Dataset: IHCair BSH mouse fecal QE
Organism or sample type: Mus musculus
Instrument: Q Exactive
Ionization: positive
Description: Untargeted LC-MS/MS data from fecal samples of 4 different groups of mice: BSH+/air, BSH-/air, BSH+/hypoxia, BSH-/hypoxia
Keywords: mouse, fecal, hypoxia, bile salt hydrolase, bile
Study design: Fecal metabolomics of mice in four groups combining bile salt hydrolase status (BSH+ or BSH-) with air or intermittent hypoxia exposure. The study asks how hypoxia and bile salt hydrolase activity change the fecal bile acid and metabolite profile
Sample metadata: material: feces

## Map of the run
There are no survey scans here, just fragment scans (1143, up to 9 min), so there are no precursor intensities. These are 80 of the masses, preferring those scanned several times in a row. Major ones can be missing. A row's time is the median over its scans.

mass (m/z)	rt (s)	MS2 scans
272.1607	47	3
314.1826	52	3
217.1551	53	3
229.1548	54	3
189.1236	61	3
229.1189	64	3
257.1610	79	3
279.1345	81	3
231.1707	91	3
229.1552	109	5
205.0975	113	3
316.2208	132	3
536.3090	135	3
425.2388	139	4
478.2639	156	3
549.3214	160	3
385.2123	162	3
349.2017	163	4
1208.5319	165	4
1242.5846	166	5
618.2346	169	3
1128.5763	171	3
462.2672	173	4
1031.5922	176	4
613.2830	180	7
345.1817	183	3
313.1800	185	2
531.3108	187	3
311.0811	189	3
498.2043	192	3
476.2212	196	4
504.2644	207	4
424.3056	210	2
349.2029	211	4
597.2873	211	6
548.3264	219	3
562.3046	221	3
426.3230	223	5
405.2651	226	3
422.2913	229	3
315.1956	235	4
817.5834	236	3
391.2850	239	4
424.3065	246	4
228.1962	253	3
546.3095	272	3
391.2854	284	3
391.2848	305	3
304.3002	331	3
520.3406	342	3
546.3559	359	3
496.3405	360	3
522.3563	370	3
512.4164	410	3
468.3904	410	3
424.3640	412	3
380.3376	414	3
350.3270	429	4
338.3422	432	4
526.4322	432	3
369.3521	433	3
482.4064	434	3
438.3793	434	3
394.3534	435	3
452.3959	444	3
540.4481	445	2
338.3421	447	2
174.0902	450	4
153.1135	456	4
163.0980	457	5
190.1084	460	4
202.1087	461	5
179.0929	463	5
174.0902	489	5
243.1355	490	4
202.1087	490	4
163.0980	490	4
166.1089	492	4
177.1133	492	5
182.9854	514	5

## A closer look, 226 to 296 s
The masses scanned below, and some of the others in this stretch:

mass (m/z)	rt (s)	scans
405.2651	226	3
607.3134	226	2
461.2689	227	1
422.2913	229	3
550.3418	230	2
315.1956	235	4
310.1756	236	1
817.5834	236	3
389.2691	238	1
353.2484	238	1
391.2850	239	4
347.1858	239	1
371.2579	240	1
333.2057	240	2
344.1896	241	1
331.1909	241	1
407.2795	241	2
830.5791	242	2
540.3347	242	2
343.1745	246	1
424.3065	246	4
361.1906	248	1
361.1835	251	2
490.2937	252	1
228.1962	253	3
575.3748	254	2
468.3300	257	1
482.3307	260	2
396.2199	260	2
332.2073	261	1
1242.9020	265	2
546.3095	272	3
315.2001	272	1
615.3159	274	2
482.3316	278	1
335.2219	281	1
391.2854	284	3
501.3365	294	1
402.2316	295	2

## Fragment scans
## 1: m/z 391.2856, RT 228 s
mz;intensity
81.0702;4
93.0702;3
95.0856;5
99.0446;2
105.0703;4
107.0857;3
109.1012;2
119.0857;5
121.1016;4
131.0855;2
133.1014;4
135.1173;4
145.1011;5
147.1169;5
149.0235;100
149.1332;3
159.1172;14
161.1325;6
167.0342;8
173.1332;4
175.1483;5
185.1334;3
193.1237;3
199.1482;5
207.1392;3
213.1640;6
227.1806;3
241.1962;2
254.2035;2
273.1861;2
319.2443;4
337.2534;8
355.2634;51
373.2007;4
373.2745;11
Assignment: Ion formula C24H39O4+; adduct and structure open. Class: Steroids and steroid derivatives.
Fragment ions: 81.0702 C6H9+; 95.0856 C7H11+; 105.0703 C8H9+; 119.0857 C9H11+; 135.1173 C10H15+; 145.1011 C11H13+; 147.1169 C11H15+; 149.0235 C8H5O3+; 159.1172 C12H15+; 161.1325 C12H17+; 167.0342 C8H7O4+; 173.1332 C13H17+; 175.1483 C13H19+; 199.1482 C15H19+; 213.1640 C16H21+; 337.2534 C24H33O+ (loss of 3 H2O); 355.2634 C24H35O2+ (loss of 2 H2O); 373.2745 C24H37O3+ (loss of H2O)

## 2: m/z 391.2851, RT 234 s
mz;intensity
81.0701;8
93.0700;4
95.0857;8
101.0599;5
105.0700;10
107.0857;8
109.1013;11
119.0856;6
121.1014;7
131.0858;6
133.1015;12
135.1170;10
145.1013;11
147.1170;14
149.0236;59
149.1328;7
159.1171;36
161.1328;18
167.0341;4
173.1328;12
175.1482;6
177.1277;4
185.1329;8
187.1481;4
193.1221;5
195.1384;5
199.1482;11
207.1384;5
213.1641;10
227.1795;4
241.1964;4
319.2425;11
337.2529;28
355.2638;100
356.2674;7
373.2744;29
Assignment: Ion C24H39O4+, likely [M+H]+ of C24H38O4; structure open.
Structure candidates for C24H38O4 [M+H]+, most likely first: 9% CC(CCC(=O)O)C1CCC2C3CC(=O)C4CC(O)CCC4(C)C3CCC12C; 5% 3beta,7beta-Dihydroxychol-5-en-24-oic Acid, CC(CCC(=O)O)C1CCC2C3C(O)C=C4CC(O)CCC4(C)C3CCC12C; 86% none of these
Fragment ions: 81.0701 C6H9+; 93.0700 C7H9+; 95.0857 C7H11+; 101.0599 C5H9O2+; 105.0700 C8H9+; 107.0857 C8H11+; 109.1013 C8H13+; 119.0856 C9H11+; 121.1014 C9H13+; 131.0858 C10H11+; 133.1015 C10H13+; 135.1170 C10H15+; 145.1013 C11H13+; 147.1170 C11H15+; 149.0236 C8H5O3+; 149.1328 C11H17+; 159.1171 C12H15+; 161.1328 C12H17+; 167.0341 C8H7O4+; 173.1328 C13H17+; 175.1482 C13H19+; 177.1277 C12H17O+; 185.1329 C14H17+; 193.1221 C12H17O2+; 195.1384 C12H19O2+; 199.1482 C15H19+; 207.1384 C13H19O2+; 213.1641 C16H21+; 227.1795 C17H23+; 241.1964 C18H25+; 319.2425 C24H31+; 337.2529 C24H33O+ (loss of 3 H2O); 355.2638 C24H35O2+ (loss of 2 H2O); 373.2744 C24H37O3+ (loss of H2O)

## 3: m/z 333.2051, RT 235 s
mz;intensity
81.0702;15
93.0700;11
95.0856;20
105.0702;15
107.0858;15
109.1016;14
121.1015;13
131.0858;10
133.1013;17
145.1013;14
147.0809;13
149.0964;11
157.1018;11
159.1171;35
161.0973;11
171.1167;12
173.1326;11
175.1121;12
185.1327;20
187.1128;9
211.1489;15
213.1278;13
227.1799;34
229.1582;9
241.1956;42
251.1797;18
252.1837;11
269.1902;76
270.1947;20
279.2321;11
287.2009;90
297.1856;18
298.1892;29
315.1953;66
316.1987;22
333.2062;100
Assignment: Ion C20H29O4+, likely [M+H]+ of C20H28O4; structure open.
Fragment ions: 81.0702 C6H9+; 93.0700 C7H9+; 95.0856 C7H11+; 105.0702 C8H9+; 107.0858 C8H11+; 109.1016 C8H13+; 121.1015 C9H13+; 131.0858 C10H11+; 133.1013 C10H13+; 145.1013 C11H13+; 147.0809 C10H11O+; 149.0964 C10H13O+; 157.1018 C12H13+; 159.1171 C12H15+; 161.0973 C11H13O+; 171.1167 C13H15+; 173.1326 C13H17+; 175.1121 C12H15O+; 185.1327 C14H17+; 187.1128 C13H15O+; 211.1489 C16H19+; 213.1278 C15H17O+; 227.1799 C17H23+; 229.1582 C16H21O+; 241.1956 C18H25+ (loss of C2H4O4); 251.1797 C19H23+; 269.1902 C19H25O+ (loss of CH2O2 + H2O); 287.2009 C19H27O2+ (loss of CH2O2); 297.1856 C20H25O2+ (loss of 2 H2O); 315.1953 C20H27O3+ (loss of H2O); 333.2062 C20H29O4+ precursor

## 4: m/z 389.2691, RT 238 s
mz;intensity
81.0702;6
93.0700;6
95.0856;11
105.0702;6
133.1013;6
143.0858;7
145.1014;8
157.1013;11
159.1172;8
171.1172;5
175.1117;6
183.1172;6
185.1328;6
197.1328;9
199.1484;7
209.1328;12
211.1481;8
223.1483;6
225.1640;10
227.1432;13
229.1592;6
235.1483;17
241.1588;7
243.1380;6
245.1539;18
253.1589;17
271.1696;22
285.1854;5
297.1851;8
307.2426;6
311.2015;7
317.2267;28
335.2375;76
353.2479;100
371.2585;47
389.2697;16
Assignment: Ion formula C24H37O4+; adduct and structure open. Class: Steroids and steroid derivatives.
Fragment ions: 81.0702 C6H9+; 93.0700 C7H9+; 95.0856 C7H11+; 105.0702 C8H9+; 133.1013 C10H13+; 143.0858 C11H11+; 145.1014 C11H13+; 157.1013 C12H13+; 159.1172 C12H15+; 171.1172 C13H15+; 175.1117 C12H15O+; 183.1172 C14H15+; 185.1328 C14H17+; 197.1328 C15H17+; 199.1484 C15H19+; 209.1328 C16H17+; 211.1481 C16H19+; 225.1640 C17H21+; 227.1432 C16H19O+; 229.1592 C16H21O+; 241.1588 C17H21O+; 243.1380 C16H19O2+; 245.1539 C16H21O2+; 271.1696 C18H23O2+; 285.1854 C19H25O2+; 307.2426 C23H31+; 311.2015 C21H27O2+; 317.2267 C24H29+; 335.2375 C24H31O+ (loss of 3 H2O); 353.2479 C24H33O2+ (loss of 2 H2O); 371.2585 C24H35O3+ (loss of H2O); 389.2697 C24H37O4+ precursor

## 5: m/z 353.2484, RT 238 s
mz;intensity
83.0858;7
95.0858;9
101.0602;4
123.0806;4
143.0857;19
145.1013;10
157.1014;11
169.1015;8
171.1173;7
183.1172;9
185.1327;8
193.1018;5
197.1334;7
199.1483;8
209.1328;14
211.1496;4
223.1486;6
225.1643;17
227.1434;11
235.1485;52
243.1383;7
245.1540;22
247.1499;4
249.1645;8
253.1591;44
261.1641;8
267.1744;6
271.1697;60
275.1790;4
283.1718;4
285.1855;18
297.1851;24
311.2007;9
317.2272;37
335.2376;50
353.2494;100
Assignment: Ion formula C24H33O2+; adduct and structure open. Class: Steroids and steroid derivatives.
Fragment ions: 83.0858 C6H11+; 95.0858 C7H11+; 101.0602 C5H9O2+; 123.0806 C8H11O+; 143.0857 C11H11+; 145.1013 C11H13+; 157.1014 C12H13+; 169.1015 C13H13+; 171.1173 C13H15+; 183.1172 C14H15+; 185.1327 C14H17+; 193.1018 C15H13+; 197.1334 C15H17+; 199.1483 C15H19+; 209.1328 C16H17+; 223.1486 C17H19+; 225.1643 C17H21+; 227.1434 C16H19O+; 235.1485 C18H19+; 243.1383 C16H19O2+; 245.1540 C16H21O2+; 249.1645 C19H21+; 253.1591 C18H21O+; 267.1744 C19H23O+ (loss of C5H10O); 271.1697 C18H23O2+ (loss of C6H10); 275.1790 C21H23+; 285.1855 C19H25O2+ (loss of C5H8); 297.1851 C20H25O2+ (loss of C4H8); 311.2007 C21H27O2+ (loss of C3H6); 317.2272 C24H29+ (loss of 2 H2O); 335.2376 C24H31O+ (loss of H2O); 353.2494 C24H33O2+ precursor

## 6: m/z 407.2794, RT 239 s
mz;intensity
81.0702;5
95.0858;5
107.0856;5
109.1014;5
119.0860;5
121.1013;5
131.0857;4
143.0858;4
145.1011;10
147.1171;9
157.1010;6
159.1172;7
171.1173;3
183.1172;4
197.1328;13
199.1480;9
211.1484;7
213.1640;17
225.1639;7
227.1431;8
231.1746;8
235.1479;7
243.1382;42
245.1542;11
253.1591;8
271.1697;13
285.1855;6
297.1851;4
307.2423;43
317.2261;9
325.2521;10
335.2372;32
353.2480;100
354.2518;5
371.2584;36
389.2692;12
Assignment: [M+H]+ of 3-alpha-7-beta-12-keto (C24H38O5); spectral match. CC(CCC(=O)O)C1CCC2C3C(O)CC4CC(O)CCC4(C)C3CC(=O)C12C Isomers are not excluded.
Fragment ions: 81.0702 C6H9+; 95.0858 C7H11+; 107.0856 C8H11+; 109.1014 C8H13+; 119.0860 C9H11+; 121.1013 C9H13+; 131.0857 C10H11+; 143.0858 C11H11+; 145.1011 C11H13+; 147.1171 C11H15+; 157.1010 C12H13+; 159.1172 C12H15+; 171.1173 C13H15+; 183.1172 C14H15+; 197.1328 C15H17+; 199.1480 C15H19+; 211.1484 C16H19+; 213.1640 C16H21+; 231.1746 C16H23O+; 245.1542 C16H21O2+; 307.2423 C23H31+; 317.2261 C24H29+; 325.2521 C23H33O+; 335.2372 C24H31O+; 353.2480 C24H33O2+ (loss of 3 H2O); 371.2584 C24H35O3+ (loss of 2 H2O); 389.2692 C24H37O4+ (loss of H2O)

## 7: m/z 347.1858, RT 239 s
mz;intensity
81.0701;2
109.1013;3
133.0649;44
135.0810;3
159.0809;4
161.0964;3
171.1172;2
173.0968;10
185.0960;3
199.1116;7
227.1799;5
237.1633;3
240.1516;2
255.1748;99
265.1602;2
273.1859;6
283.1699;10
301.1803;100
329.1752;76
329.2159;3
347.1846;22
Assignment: Ion C20H27O5+, likely [M+H]+ of C20H26O5; structure open.
Fragment ions: 133.0649 C9H9O+; 173.0968 C12H13O+; 199.1116 C14H15O+; 227.1799 C17H23+; 255.1748 C18H23O+ (loss of C2H4O4); 273.1859 C18H25O2+ (loss of C2H2O3); 283.1699 C19H23O2+ (loss of CH2O2 + H2O); 301.1803 C19H25O3+ (loss of CH2O2); 329.1752 C20H25O4+ (loss of H2O); 347.1846 C20H27O5+ precursor

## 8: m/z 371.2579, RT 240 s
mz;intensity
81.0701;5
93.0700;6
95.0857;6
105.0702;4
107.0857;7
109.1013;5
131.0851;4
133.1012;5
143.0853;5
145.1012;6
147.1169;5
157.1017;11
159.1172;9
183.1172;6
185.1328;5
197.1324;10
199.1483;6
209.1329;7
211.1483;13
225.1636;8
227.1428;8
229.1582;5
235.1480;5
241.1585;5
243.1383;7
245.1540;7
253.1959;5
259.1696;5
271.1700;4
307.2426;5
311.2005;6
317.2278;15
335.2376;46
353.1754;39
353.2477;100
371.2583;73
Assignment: Elutes with scan 6, and the two masses fit one molecule, C24H38O5, as [M+H]+ there and [M+H-2H2O]+ here. That would make the ion C24H35O3+.
Fragment ions: 81.0701 C6H9+; 93.0700 C7H9+; 95.0857 C7H11+; 105.0702 C8H9+; 107.0857 C8H11+; 109.1013 C8H13+; 131.0851 C10H11+; 133.1012 C10H13+; 143.0853 C11H11+; 145.1012 C11H13+; 147.1169 C11H15+; 157.1017 C12H13+; 159.1172 C12H15+; 183.1172 C14H15+; 185.1328 C14H17+; 197.1324 C15H17+; 199.1483 C15H19+; 209.1329 C16H17+; 211.1483 C16H19+; 225.1636 C17H21+; 227.1428 C16H19O+; 229.1582 C16H21O+; 241.1585 C17H21O+; 243.1383 C16H19O2+; 245.1540 C16H21O2+; 253.1959 C19H25+; 259.1696 C17H23O2+; 271.1700 C18H23O2+; 307.2426 C23H31+ (loss of CH2O2 + H2O); 311.2005 C21H27O2+ (loss of C3H8O); 317.2278 C24H29+ (loss of 3 H2O); 335.2376 C24H31O+ (loss of 2 H2O); 353.2477 C24H33O2+ (loss of H2O); 371.2583 C24H35O3+ precursor

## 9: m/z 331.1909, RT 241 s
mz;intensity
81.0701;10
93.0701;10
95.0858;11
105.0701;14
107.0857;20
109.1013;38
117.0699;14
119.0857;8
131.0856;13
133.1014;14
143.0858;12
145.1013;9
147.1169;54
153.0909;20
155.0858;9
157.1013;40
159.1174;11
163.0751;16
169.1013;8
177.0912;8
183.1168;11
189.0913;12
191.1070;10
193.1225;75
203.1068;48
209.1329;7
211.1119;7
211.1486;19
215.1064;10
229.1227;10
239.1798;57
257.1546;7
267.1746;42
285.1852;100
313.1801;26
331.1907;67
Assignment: Ion formula C20H27O4+; adduct and structure open.
Fragment ions: 81.0701 C6H9+; 93.0701 C7H9+; 95.0858 C7H11+; 105.0701 C8H9+; 107.0857 C8H11+; 109.1013 C8H13+; 117.0699 C9H9+; 119.0857 C9H11+; 131.0856 C10H11+; 133.1014 C10H13+; 143.0858 C11H11+; 145.1013 C11H13+; 147.1169 C11H15+; 153.0909 C9H13O2+; 155.0858 C12H11+; 157.1013 C12H13+; 159.1174 C12H15+; 163.0751 C10H11O2+; 169.1013 C13H13+; 177.0912 C11H13O2+; 183.1168 C14H15+; 189.0913 C12H13O2+; 191.1070 C12H15O2+; 193.1225 C12H17O2+; 203.1068 C13H15O2+; 209.1329 C16H17+; 211.1119 C15H15O+; 211.1486 C16H19+; 215.1064 C14H15O2+; 229.1227 C15H17O2+; 239.1798 C18H23+ (loss of C2H4O4); 257.1546 C17H21O2+ (loss of C3H6O2); 267.1746 C19H23O+ (loss of CH2O2 + H2O); 285.1852 C19H25O2+ (loss of CH2O2); 313.1801 C20H25O3+ (loss of H2O); 331.1907 C20H27O4+ precursor

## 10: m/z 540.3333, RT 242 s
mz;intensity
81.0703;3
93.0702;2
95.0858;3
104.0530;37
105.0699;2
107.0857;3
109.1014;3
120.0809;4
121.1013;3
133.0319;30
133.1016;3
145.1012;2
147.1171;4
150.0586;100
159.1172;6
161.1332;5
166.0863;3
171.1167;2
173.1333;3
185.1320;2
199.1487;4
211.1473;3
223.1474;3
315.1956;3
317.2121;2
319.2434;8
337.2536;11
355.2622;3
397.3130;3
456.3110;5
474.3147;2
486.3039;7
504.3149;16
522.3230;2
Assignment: Ion C29H50NO6S+, likely [M+H]+ of C29H49NO6S; structure open. Class: Steroids and steroid derivatives.
Fragment ions: 104.0530 C4H10NS+; 133.0319 C5H9O2S+; 147.1171 C11H15+; 150.0586 C5H12NO2S+; 159.1172 C12H15+; 161.1332 C12H17+; 456.3110 C28H42NO4+; 486.3039 C29H44NO3S+ (loss of 3 H2O); 504.3149 C29H46NO4S+ (loss of 2 H2O)

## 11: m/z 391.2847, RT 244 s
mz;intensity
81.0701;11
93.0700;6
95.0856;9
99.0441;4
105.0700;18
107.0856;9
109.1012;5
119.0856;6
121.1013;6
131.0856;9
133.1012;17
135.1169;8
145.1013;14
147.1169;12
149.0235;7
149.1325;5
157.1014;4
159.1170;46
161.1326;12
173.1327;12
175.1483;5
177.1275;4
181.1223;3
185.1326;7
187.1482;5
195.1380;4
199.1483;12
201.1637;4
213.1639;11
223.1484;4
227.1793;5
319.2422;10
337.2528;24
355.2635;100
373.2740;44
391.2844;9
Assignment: Ion C24H39O4+, likely [M+H]+ of C24H38O4; structure open. Class: Steroids and steroid derivatives.
Structure candidates for C24H38O4 [M+H]+, most likely first: 9% CC(CCC(=O)O)C1CCC2C3CC(=O)C4CC(O)CCC4(C)C3CCC12C; 5% 3beta,7beta-Dihydroxychol-5-en-24-oic Acid, CC(CCC(=O)O)C1CCC2C3C(O)C=C4CC(O)CCC4(C)C3CCC12C; 86% none of these
Fragment ions: 81.0701 C6H9+; 93.0700 C7H9+; 95.0856 C7H11+; 105.0700 C8H9+; 107.0856 C8H11+; 109.1012 C8H13+; 119.0856 C9H11+; 121.1013 C9H13+; 131.0856 C10H11+; 133.1012 C10H13+; 135.1169 C10H15+; 145.1013 C11H13+; 147.1169 C11H15+; 149.0235 C8H5O3+; 149.1325 C11H17+; 159.1170 C12H15+; 161.1326 C12H17+; 173.1327 C13H17+; 175.1483 C13H19+; 177.1275 C12H17O+; 185.1326 C14H17+; 187.1482 C14H19+; 199.1483 C15H19+; 213.1639 C16H21+; 227.1793 C17H23+; 319.2422 C24H31+; 337.2528 C24H33O+ (loss of 3 H2O); 355.2635 C24H35O2+ (loss of 2 H2O); 373.2740 C24H37O3+ (loss of H2O); 391.2844 C24H39O4+ precursor

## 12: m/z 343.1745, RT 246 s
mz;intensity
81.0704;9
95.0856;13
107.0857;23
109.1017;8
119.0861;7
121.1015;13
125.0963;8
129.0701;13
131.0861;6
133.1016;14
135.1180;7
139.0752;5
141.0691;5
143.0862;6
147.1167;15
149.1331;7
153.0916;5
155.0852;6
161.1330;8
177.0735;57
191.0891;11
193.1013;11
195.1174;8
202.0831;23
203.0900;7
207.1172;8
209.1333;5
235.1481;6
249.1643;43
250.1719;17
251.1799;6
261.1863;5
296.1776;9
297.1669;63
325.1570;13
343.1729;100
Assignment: Ion formula probably C21H27O2S+.
Fragment ions: 81.0704 C6H9+; 95.0856 C7H11+; 107.0857 C8H11+; 109.1017 C8H13+; 119.0861 C9H11+; 121.1015 C9H13+; 125.0963 C8H13O+; 129.0701 C10H9+; 131.0861 C10H11+; 133.1016 C10H13+; 135.1180 C10H15+; 139.0752 C8H11O2+; 141.0691 C11H9+; 143.0862 C11H11+; 147.1167 C11H15+; 149.1331 C11H17+; 153.0916 C9H13O2+; 155.0852 C12H11+; 161.1330 C12H17+; 177.0735 C11H13S+; 191.0891 C12H15S+; 193.1013 C15H13+; 195.1174 C15H15+; 203.0900 C13H15S+; 207.1172 C16H15+; 209.1333 C16H17+; 235.1481 C18H19+; 249.1643 C19H21+ (loss of C2H6O2S); 250.1719 C19H22+•; 251.1799 C19H23+ (loss of C2H4O2S); 261.1863 C17H25O2+ (loss of C4H2S); 296.1776 C20H24O2+•; 297.1669 C20H25S+ (loss of CH2O2); 343.1729 C21H27O2S+ precursor

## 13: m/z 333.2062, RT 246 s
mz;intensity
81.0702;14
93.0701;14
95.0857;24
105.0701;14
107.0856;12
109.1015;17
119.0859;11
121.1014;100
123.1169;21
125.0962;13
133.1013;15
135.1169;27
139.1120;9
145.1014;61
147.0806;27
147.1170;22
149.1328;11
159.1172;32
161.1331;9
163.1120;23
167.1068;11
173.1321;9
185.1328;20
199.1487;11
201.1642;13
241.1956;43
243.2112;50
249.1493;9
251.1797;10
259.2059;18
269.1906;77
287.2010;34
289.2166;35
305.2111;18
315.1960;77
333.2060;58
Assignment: Ion C20H29O4+, likely [M+H]+ of C20H28O4; structure open. Class: Prenol lipids.
Fragment ions: 81.0702 C6H9+; 93.0701 C7H9+; 95.0857 C7H11+; 105.0701 C8H9+; 107.0856 C8H11+; 109.1015 C8H13+; 119.0859 C9H11+; 121.1014 C9H13+; 123.1169 C9H15+; 125.0962 C8H13O+; 133.1013 C10H13+; 135.1169 C10H15+; 139.1120 C9H15O+; 145.1014 C11H13+; 147.0806 C10H11O+; 147.1170 C11H15+; 149.1328 C11H17+; 159.1172 C12H15+; 161.1331 C12H17+; 163.1120 C11H15O+; 167.1068 C10H15O2+; 173.1321 C13H17+; 185.1328 C14H17+; 199.1487 C15H19+; 201.1642 C15H21+; 241.1956 C18H25+ (loss of C2H4O4); 243.2112 C18H27+ (loss of C2H2O4); 249.1493 C15H21O3+ (loss of C5H8O); 251.1797 C19H23+; 259.2059 C18H27O+ (loss of C2H2O3); 269.1906 C19H25O+ (loss of CH2O2 + H2O); 287.2010 C19H27O2+ (loss of CH2O2); 289.2166 C19H29O2+ (loss of CO2); 305.2111 C19H29O3+ (loss of CO); 315.1960 C20H27O3+ (loss of H2O); 333.2060 C20H29O4+ precursor

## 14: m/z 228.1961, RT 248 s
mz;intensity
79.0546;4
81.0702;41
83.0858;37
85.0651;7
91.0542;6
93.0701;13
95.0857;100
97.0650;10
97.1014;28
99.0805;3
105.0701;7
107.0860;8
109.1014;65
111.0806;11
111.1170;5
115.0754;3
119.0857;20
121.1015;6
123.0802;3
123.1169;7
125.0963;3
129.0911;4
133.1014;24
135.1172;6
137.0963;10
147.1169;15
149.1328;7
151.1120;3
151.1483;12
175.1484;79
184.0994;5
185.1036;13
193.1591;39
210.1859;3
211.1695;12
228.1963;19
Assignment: Ion formula C13H26NO2+; adduct and structure open. Class: Fatty Acyls.
Fragment ions: 79.0546 C6H7+; 81.0702 C6H9+; 83.0858 C6H11+; 85.0651 C5H9O+; 91.0542 C7H7+; 93.0701 C7H9+; 95.0857 C7H11+; 97.0650 C6H9O+; 97.1014 C7H13+; 105.0701 C8H9+; 107.0860 C8H11+; 109.1014 C8H13+; 111.0806 C7H11O+; 111.1170 C8H15+; 119.0857 C9H11+; 121.1015 C9H13+; 123.1169 C9H15+; 133.1014 C10H13+; 135.1172 C10H15+; 147.1169 C11H15+; 149.1328 C11H17+; 151.1483 C11H19+ (loss of C2H7NO2); 175.1484 C13H19+ (loss of 2 H2O + NH3); 193.1591 C13H21O+ (loss of H2O + NH3); 211.1695 C13H23O2+ (loss of NH3); 228.1963 C13H26NO2+ precursor

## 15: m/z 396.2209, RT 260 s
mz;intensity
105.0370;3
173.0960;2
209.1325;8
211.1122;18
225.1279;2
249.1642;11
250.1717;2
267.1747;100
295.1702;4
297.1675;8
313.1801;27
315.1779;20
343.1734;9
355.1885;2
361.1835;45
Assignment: Ion C21H34NO4S+, likely [M+NH4]+ of C21H30O4S; structure open.
Fragment ions: 209.1325 C16H17+; 211.1122 C15H15O+; 249.1642 C19H21+; 267.1747 C19H23O+; 297.1675 C20H25S+; 313.1801 C20H25O3+; 315.1779 C20H27OS+; 343.1734 C21H27O2S+ (loss of 2 H2O + NH3); 361.1835 C21H29O3S+ (loss of H2O + NH3)

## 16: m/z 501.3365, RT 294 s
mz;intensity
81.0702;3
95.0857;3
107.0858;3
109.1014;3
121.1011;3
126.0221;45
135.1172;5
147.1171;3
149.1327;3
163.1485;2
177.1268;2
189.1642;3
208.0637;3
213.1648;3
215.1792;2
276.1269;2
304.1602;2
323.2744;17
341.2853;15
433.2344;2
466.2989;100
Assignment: [M+NH4]+ of C26H45NO5S, probably Taurolithocholic acid, CC(CCC(=O)NCCS(=O)(=O)O)C1CCC2C3CCC4CC(O)CCC4(C)C3CCC12C. Class: Steroids and steroid derivatives.
Structure candidates for C26H45NO5S [M+NH4]+, most likely first: 73% Taurolithocholic acid, CC(CCC(=O)NCCS(=O)(=O)O)C1CCC2C3CCC4CC(O)CCC4(C)C3CCC12C; 27% none of these
Fragment ions: 126.0221 C2H8NO3S+; 135.1172 C10H15+; 323.2744 C24H35+; 341.2853 C24H37O+; 466.2989 C26H44NO4S+ (loss of H2O + NH3)

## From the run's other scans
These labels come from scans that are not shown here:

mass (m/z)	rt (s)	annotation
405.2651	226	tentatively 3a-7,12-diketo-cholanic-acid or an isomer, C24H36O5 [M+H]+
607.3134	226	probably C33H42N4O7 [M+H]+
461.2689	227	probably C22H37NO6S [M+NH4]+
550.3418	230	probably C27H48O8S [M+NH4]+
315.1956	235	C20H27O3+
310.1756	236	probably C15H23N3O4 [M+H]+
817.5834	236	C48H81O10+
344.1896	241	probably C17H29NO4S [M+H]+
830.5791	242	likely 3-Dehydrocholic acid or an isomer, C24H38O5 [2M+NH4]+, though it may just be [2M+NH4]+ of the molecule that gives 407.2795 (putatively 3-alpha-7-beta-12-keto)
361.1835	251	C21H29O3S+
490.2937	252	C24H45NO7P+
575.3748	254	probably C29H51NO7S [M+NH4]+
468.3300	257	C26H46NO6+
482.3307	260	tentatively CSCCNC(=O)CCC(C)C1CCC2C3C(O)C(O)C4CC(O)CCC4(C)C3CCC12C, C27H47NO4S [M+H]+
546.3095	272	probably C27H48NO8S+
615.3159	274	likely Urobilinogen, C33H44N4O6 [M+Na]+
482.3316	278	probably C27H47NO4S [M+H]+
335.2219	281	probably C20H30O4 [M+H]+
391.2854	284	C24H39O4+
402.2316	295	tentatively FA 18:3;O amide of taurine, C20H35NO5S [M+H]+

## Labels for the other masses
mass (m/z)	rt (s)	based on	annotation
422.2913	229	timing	probably [M+NH4]+ of the molecule that gives 405.2651 (tentatively 3a-7,12-diketo-cholanic-acid or an isomer)
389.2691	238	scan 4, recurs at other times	C24H37O4+ (perhaps background, or a peak's tail)
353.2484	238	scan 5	C24H33O2+
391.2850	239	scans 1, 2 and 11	probably C24H38O4 [M+H]+
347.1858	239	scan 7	probably C20H26O5 [M+H]+
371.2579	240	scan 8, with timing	probably [M+H-2H2O]+ of the molecule that gives 407.2795 (putatively 3-alpha-7-beta-12-keto)
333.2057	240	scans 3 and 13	probably C20H28O4 [M+H]+
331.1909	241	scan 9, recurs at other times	C20H27O4+ (perhaps background, or a peak's tail)
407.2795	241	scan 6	putatively 3-alpha-7-beta-12-keto, C24H38O5 [M+H]+
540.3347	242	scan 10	probably C29H49NO6S [M+H]+
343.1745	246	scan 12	tentatively C21H27O2S+
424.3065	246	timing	probably [M+NH4]+ of the molecule that gives 407.2795 (putatively 3-alpha-7-beta-12-keto)
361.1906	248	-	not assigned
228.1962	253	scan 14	C13H26NO2+
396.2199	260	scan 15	probably C21H30O4S [M+NH4]+
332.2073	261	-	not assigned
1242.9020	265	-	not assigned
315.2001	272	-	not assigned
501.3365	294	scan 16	likely Taurolithocholic acid, C26H45NO5S [M+NH4]+

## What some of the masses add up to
- At 226 s, 2 masses probably come from one molecule, tentatively 3a-7,12-diketo-cholanic-acid or an isomer (C24H36O5): 405.2651 [M+H]+ and 422.2913 [M+NH4]+.
- At 241 s, 3 masses probably come from one molecule, putatively 3-alpha-7-beta-12-keto (C24H38O5): 407.2795 [M+H]+, 424.3065 [M+NH4]+ and 371.2579 [M+H-2H2O]+.